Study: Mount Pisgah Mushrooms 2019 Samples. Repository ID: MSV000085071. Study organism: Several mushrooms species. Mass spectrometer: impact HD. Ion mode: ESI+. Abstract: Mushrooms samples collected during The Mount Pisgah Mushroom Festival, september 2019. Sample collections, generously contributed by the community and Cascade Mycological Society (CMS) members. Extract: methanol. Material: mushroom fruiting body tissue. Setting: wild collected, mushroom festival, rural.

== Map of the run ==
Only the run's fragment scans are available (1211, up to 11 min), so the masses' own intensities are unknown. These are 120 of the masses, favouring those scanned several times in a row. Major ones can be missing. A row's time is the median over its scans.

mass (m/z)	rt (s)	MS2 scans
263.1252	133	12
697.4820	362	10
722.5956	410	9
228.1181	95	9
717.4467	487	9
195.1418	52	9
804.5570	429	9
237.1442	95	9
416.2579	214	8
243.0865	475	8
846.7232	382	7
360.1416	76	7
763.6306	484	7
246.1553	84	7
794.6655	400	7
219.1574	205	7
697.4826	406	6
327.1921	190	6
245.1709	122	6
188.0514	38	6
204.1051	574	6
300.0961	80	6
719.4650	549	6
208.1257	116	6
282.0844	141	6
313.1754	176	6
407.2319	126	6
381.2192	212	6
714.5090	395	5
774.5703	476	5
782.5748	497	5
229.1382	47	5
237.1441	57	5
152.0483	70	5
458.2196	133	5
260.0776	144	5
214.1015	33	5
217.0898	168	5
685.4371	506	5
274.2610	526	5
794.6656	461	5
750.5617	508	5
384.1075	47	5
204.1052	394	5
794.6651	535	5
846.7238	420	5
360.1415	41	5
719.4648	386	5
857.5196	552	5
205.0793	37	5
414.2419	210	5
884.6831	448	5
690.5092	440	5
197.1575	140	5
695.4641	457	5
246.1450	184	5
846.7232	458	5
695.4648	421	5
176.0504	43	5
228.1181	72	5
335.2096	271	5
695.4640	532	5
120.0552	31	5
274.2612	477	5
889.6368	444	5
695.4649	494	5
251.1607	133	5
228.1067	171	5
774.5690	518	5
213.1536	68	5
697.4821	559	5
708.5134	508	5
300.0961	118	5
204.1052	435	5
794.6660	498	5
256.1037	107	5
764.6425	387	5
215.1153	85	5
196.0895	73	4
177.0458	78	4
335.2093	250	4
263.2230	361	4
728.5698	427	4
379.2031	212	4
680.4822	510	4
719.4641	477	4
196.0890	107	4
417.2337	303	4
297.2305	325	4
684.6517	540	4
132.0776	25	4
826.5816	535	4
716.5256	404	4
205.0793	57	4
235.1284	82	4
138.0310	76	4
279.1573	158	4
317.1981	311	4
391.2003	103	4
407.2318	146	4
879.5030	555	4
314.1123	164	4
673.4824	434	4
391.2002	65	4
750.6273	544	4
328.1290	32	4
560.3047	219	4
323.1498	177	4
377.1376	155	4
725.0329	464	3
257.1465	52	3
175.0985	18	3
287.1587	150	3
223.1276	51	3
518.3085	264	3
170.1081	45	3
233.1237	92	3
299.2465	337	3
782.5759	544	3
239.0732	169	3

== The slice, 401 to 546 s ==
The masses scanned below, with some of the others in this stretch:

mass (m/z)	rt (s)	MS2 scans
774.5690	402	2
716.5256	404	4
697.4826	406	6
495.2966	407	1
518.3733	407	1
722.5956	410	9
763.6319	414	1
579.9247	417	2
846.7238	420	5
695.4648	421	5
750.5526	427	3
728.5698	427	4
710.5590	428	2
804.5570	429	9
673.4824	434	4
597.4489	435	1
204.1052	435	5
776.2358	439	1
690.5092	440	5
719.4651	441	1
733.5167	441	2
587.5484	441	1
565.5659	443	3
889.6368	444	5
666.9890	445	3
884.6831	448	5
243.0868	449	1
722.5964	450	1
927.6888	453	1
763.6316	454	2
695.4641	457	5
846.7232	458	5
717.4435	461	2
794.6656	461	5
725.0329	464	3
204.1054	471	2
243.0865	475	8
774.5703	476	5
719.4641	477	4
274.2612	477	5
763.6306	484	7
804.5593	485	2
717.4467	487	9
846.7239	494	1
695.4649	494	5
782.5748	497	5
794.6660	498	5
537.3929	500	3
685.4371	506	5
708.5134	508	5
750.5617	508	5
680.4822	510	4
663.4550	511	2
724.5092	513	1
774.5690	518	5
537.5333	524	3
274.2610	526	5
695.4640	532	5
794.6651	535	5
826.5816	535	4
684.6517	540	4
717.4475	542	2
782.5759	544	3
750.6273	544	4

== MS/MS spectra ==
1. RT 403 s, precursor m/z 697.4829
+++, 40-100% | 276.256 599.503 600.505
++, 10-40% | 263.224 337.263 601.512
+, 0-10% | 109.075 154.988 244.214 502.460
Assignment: Likely the lipid PA 36:4 (C39H69O8P, [M+H]+). Confidence 0.77.
Peak formulas, by exact mass:
599.503 = C39H67O4+ loss of H3PO4

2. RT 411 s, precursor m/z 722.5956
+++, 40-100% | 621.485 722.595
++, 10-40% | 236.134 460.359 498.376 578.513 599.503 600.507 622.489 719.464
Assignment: No confident formula. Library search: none.

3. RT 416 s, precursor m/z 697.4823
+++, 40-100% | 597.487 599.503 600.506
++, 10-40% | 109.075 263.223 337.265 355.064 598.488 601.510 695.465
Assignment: C39H70O8P+; most likely C39H69O8P as [M+H]+. No structure assigned. Confidence 0.88. Class: Glycerophospholipids.
Peak formulas, by exact mass:
263.223 = C14H31O4+
597.487 = C39H65O4+
599.503 = C39H67O4+ loss of H3PO4

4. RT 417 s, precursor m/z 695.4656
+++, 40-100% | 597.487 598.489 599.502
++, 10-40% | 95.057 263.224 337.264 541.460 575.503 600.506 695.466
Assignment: Likely the lipid PA 36:5 (C39H67O8P, [M+H]+). A better scan would help confirm this. Confidence 0.70.
Peak formulas, by exact mass:
541.460 = C36H61O3+
575.503 = C37H67O4+
597.487 = C39H65O4+ loss of H3PO4
599.502 = C39H67O4+ loss of HO4P
695.466 = C39H68O8P+ (precursor)

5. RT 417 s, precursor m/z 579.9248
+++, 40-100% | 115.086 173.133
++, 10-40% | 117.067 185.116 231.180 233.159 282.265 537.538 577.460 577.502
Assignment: Low-mass fragments fit 173.133 C13H17+, 115.086 C5H11N2O+. No confident formula. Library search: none.

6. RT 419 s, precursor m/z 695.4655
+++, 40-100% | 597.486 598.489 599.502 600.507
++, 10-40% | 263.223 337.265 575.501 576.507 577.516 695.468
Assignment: Likely the lipid PA 34:2 (C37H69O8P, [M+Na]+). A better scan would help confirm this. Confidence 0.80.
Peak formulas, by exact mass:
263.223 = C14H31O4+
575.501 = C35H68NaO4+
597.486 = C37H66NaO4+ loss of H3PO4
599.502 = C37H68NaO4+ loss of HO4P
695.468 = C37H69NaO8P+ (precursor)

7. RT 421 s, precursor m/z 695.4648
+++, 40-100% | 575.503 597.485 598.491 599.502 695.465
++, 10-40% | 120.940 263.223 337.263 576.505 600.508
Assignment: Likely the lipid PA 34:2 (C37H69O8P, [M+Na]+). A better scan would help confirm this. Confidence 0.85.
Peak formulas, by exact mass:
263.223 = C14H31O4+
575.503 = C35H68NaO4+
597.485 = C37H66NaO4+ loss of H3PO4
598.491 = C37H67NaO4+•
599.502 = C37H68NaO4+ loss of HO4P
695.465 = C37H69NaO8P+ (precursor)

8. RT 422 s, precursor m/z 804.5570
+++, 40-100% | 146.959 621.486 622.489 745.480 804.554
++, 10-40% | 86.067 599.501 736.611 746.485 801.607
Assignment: Tentatively the lipid PC 36:4 (C44H80NO8P, [M+Na]+). A better scan would help confirm this. Confidence 0.59.
Peak formulas, by exact mass:
745.480 = C41H71NaO8P+ loss of C3H9N
746.485 = C41H72NaO8P+•

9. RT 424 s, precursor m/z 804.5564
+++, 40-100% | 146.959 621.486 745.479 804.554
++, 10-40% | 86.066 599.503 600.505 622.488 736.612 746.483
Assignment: Tentatively the lipid PC 36:4 (C44H80NO8P, [M+Na]+). A better scan would help confirm this. Confidence 0.53.
Peak formulas, by exact mass:
745.479 = C41H71NaO8P+ loss of C3H9N
746.483 = C41H72NaO8P+•
804.554 = C44H80NNaO8P+ (precursor)

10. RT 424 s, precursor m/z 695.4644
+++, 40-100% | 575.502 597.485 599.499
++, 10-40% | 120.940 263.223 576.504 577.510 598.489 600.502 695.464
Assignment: Likely the lipid PA 34:2 (C37H69O8P, [M+Na]+). A better scan would help confirm this. Confidence 0.85.
Peak formulas, by exact mass:
263.223 = C14H31O4+
575.502 = C35H68NaO4+
597.485 = C37H66NaO4+ loss of H3PO4
599.499 = C37H68NaO4+ loss of HO4P
695.464 = C37H69NaO8P+ (precursor)

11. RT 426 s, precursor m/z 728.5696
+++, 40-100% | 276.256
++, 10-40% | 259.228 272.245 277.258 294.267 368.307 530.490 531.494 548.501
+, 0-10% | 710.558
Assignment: Ion formula probably C41H78NO9+. A better scan would help confirm this.

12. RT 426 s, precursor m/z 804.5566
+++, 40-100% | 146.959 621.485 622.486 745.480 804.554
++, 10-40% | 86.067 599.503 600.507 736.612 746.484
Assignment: Tentatively the lipid PC 36:4 (C44H80NO8P, [M+Na]+). A better scan would help confirm this. Confidence 0.57.
Peak formulas, by exact mass:
745.480 = C41H71NaO8P+ loss of C3H9N
746.484 = C41H72NaO8P+•
804.554 = C44H80NNaO8P+ (precursor)

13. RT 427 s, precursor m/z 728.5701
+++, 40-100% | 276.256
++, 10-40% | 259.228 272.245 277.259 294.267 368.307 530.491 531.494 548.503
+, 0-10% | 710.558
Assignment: Ion formula probably C41H78NO9+. A better scan would help confirm this.

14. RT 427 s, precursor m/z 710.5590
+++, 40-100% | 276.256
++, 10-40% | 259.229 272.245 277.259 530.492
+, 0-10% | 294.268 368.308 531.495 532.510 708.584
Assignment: Ion formula probably C41H76NO8+. A better scan would help confirm this.

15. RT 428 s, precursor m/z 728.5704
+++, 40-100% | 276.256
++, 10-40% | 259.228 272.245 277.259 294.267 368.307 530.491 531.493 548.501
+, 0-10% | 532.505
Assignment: Ion formula probably C41H78NO9+. A better scan would help confirm this.

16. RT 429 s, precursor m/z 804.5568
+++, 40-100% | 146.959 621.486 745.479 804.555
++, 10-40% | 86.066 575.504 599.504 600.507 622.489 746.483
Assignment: Tentatively the lipid PC 36:4 (C44H80NO8P, [M+Na]+). A better scan would help confirm this. Confidence 0.56.
Peak formulas, by exact mass:
745.479 = C41H71NaO8P+ loss of C3H9N
804.555 = C44H80NNaO8P+ (precursor)

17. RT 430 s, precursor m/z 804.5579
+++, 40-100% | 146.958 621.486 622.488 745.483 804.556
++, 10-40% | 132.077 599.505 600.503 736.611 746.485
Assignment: Tentatively the lipid PC 36:4 (C44H80NO8P, [M+Na]+). A better scan would help confirm this. Confidence 0.52.
Peak formulas, by exact mass:
599.505 = C39H67O4+
804.556 = C44H80NNaO8P+ (precursor)

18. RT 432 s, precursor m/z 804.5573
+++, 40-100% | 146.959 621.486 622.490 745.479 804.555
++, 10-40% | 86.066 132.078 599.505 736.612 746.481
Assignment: Ion formula probably C44H80NNaO8P+. A better scan would help confirm this. Confidence 0.54.
Peak formulas, by exact mass:
132.078 = C7H11NNa+
599.505 = C39H67O4+
745.479 = C41H71NaO8P+ loss of C3H9N
804.555 = C44H80NNaO8P+ (precursor)

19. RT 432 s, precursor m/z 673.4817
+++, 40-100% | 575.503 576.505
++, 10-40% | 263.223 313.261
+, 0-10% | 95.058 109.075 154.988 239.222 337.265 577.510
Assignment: C37H70O8P+; most likely C37H69O8P as [M+H]+. No structure assigned. Confidence 0.97.
Peak formulas, by exact mass:
263.223 = C14H31O4+
575.503 = C37H67O4+ loss of H3PO4

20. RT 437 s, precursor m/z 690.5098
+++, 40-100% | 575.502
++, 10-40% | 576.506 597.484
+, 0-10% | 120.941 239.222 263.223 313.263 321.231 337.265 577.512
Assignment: Ion formula probably C37H73NO8P+. Confidence 0.73.
Peak formulas, by exact mass:
597.484 = C32H70O7P+ loss of C5H3NO

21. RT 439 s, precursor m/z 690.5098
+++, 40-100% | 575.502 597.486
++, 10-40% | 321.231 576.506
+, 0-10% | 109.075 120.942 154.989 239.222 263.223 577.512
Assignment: Ion formula probably C37H73NO8P+. Confidence 0.73. Class: Glycerophospholipids.
Peak formulas, by exact mass:
154.989 = C6H4O3P+
263.223 = C14H31O4+
321.231 = C19H31NO3+•
597.486 = C32H70O7P+ loss of C5H3NO

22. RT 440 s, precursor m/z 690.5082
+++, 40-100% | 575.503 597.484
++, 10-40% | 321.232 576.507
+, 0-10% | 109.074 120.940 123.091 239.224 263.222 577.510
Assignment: Ion formula probably C37H73NO8P+. Confidence 0.73.
Peak formulas, by exact mass:
263.222 = C14H31O4+
597.484 = C32H70O7P+ loss of C5H3NO

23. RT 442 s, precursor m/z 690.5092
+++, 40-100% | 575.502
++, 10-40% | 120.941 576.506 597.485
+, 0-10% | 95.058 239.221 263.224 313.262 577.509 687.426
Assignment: Ion formula probably C37H73NO8P+. Confidence 0.73.
Peak formulas, by exact mass:
597.485 = C32H70O7P+ loss of C5H3NO

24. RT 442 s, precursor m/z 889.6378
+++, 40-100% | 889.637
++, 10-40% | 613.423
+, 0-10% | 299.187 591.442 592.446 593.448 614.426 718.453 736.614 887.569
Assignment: No confident formula. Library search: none.

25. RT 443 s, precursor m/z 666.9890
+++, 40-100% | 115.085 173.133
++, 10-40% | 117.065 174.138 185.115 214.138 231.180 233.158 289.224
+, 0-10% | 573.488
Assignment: Low-mass fragments fit 173.133 C13H17+, 117.065 C4H9N2O2+. No confident formula. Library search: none.

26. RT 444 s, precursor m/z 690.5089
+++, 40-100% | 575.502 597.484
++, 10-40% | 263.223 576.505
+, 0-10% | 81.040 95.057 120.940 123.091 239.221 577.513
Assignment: Ion formula probably C37H73NO8P+. Confidence 0.73.
Peak formulas, by exact mass:
263.223 = C17H29NO+•
597.484 = C32H70O7P+ loss of C5H3NO

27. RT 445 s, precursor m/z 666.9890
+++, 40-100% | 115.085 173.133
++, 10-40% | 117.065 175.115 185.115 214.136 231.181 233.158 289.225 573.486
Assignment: Low-mass fragments fit 173.133 C13H17+, 117.065 C4H9N2O2+. No confident formula. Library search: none.

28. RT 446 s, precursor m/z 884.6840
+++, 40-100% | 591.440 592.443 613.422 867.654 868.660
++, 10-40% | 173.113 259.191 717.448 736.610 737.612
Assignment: Precursor loses NH3 to 867.654. No confident formula. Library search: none.

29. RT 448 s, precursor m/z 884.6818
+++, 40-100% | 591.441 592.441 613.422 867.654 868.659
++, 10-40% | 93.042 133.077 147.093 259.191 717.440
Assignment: Level 3: TG 54:12 | C57H86O6 | [M+NH4]+.
Peak formulas, by exact mass:
259.191 = C14H27O4+
591.441 = C39H59O4+
613.422 = C41H57O4+
867.654 = C57H87O6+ loss of NH3
868.659 = C57H88O6+•

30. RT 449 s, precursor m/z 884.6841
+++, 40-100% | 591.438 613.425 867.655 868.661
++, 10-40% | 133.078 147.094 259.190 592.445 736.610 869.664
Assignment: Precursor loses NH3 to 867.655. No confident formula. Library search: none.

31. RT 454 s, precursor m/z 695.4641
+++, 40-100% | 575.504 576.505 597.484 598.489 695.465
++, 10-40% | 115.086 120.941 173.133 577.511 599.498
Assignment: Likely the lipid PA 34:2 (C37H69O8P, [M+Na]+). Confidence 0.88.
Peak formulas, by exact mass:
173.133 = C13H17+
575.504 = C35H68NaO4+
597.484 = C37H66NaO4+ loss of H3PO4
599.498 = C37H68NaO4+ loss of HO4P
695.465 = C37H69NaO8P+ (precursor)

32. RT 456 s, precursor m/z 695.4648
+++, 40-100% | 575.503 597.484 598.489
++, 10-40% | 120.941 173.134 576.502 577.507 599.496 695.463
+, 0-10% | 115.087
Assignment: Likely the lipid PA 34:2 (C37H69O8P, [M+Na]+). Confidence 0.89.
Peak formulas, by exact mass:
575.503 = C35H68NaO4+
597.484 = C37H66NaO4+ loss of H3PO4
695.463 = C37H69NaO8P+ (precursor)

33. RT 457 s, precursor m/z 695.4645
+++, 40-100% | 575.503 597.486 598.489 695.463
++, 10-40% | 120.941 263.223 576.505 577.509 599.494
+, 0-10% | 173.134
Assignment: Likely the lipid PA 34:2 (C37H69O8P, [M+Na]+). Confidence 0.90.
Peak formulas, by exact mass:
263.223 = C14H31O4+
575.503 = C35H68NaO4+
597.486 = C37H66NaO4+ loss of H3PO4
695.463 = C37H69NaO8P+ (precursor)

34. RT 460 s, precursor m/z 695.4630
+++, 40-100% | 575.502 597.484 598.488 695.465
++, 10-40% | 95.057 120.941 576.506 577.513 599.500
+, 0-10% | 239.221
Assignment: [M+Na]+ of PA 34:2, C37H69O8P. Confidence 0.90.
Peak formulas, by exact mass:
575.502 = C35H68NaO4+
597.484 = C37H66NaO4+ loss of H3PO4
599.500 = C37H68NaO4+ loss of HO4P
695.465 = C37H69NaO8P+ (precursor)

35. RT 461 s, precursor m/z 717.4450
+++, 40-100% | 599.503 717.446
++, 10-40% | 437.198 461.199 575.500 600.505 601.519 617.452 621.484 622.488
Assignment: Elutes with scan 31, and the two masses fit one molecule, C37H69O8P, as [M+Na]+ there and [M+2Na-H]+ here. From this scan alone: No confident formula. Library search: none.

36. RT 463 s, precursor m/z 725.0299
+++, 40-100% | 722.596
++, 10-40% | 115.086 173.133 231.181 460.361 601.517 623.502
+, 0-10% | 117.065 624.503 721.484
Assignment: Low-mass fragments fit 173.133 C13H17+, 117.065 C4H9N2O2+, 115.086 C5H11N2O+. No confident formula. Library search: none.

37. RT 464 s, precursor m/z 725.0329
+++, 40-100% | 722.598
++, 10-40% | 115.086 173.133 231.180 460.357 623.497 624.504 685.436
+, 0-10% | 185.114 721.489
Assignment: Low-mass fragments fit 173.133 C13H17+, 115.086 C5H11N2O+. No confident formula. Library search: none.

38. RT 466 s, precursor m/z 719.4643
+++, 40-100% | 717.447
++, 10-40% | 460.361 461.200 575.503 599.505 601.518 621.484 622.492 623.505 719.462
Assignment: Ion formula probably C39H69NaO8P+. A better scan would help confirm this.

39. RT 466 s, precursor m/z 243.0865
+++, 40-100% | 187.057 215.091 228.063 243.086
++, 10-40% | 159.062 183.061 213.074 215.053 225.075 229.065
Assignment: Precursor loses H2O to 225.075, CO to 215.091, CH2O to 213.074. No confident formula. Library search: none.

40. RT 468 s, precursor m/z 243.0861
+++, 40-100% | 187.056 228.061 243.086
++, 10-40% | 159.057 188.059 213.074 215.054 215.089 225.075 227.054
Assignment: Precursor loses H2O to 225.075, C2H4 to 215.054. No confident formula. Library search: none.

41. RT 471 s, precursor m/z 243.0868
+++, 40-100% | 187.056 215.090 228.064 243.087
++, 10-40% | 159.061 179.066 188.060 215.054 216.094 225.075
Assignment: Precursor loses H2O to 225.075, C2H4 to 215.054. No confident formula. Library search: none.

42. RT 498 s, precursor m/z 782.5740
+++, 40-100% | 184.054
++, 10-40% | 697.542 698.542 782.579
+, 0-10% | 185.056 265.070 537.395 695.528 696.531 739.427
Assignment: Ion formula probably C44H81NO8P+. Another ion of the same compound would help confirm this. Some main peaks are unassigned, so the spectrum may be mixed.

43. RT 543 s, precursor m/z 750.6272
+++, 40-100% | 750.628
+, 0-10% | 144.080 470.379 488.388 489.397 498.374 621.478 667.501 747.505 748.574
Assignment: Ion formula probably C45H84NO7+.

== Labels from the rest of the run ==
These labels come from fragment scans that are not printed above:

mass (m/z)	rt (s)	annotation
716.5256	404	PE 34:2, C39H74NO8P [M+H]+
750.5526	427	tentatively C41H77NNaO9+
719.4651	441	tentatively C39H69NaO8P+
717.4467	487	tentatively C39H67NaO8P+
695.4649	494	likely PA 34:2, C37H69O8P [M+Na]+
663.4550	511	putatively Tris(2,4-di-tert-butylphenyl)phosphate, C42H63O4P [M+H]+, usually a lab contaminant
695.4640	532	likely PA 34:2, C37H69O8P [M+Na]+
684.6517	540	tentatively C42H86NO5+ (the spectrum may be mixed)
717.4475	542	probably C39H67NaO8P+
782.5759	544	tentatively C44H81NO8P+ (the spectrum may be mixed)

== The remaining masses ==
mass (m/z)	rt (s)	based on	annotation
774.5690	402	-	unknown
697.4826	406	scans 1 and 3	likely PA 36:4, C39H69O8P [M+H]+
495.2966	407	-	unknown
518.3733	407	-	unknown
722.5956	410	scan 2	unknown
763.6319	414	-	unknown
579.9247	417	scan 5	unknown
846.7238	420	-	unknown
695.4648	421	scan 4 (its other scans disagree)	likely PA 36:5, C39H67O8P [M+H]+
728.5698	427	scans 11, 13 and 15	tentatively C41H78NO9+
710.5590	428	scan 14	tentatively C41H76NO8+
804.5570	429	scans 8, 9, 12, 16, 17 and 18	tentatively PC 36:4, C44H80NO8P [M+Na]+
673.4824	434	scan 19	probably C37H69O8P [M+H]+
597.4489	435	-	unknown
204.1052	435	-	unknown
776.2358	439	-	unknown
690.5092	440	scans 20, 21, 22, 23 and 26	tentatively C37H73NO8P+
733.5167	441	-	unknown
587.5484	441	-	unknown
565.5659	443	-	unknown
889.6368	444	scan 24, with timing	probably [M+Na]+ of the molecule that gives 884.6831 (TG 54:12)
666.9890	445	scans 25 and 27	unknown
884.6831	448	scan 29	TG 54:12, C57H86O6 [M+NH4]+
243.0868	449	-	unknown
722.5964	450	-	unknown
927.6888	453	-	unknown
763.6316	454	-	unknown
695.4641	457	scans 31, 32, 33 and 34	likely PA 34:2, C37H69O8P [M+Na]+
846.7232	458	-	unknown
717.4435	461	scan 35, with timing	probably [M+2Na-H]+ of the molecule that gives 695.4641 (likely PA 34:2)
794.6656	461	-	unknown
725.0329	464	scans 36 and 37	unknown
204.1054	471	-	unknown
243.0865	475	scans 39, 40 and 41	unknown
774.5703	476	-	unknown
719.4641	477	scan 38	tentatively C39H69NaO8P+
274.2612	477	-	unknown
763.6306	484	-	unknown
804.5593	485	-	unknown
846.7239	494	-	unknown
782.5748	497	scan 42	tentatively C44H81NO8P+ (the spectrum may be mixed)
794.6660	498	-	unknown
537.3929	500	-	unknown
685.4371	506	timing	probably [M+Na]+ of the molecule that gives 663.4550 (putatively Tris(2,4-di-tert-butylphenyl)phosphate), usually a lab contaminant
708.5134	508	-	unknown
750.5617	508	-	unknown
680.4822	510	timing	probably [M+NH4]+ of the molecule that gives 663.4550 (putatively Tris(2,4-di-tert-butylphenyl)phosphate), usually a lab contaminant
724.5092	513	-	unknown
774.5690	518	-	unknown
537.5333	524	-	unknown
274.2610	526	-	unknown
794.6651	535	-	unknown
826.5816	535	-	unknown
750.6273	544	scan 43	tentatively C45H84NO7+

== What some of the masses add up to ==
- At 448 s, 2 masses probably come from one molecule, TG 54:12 (C57H86O6): 884.6831 [M+NH4]+ and 889.6368 [M+Na]+.
- At 457 s, 2 masses probably come from one molecule, likely PA 34:2 (C37H69O8P): 695.4641 [M+Na]+ and 717.4435 [M+2Na-H]+.
- At 511 s, 3 masses probably come from one molecule, putatively Tris(2,4-di-tert-butylphenyl)phosphate (C42H63O4P), usually a lab contaminant: 663.4550 [M+H]+, 685.4371 [M+Na]+ and 680.4822 [M+NH4]+.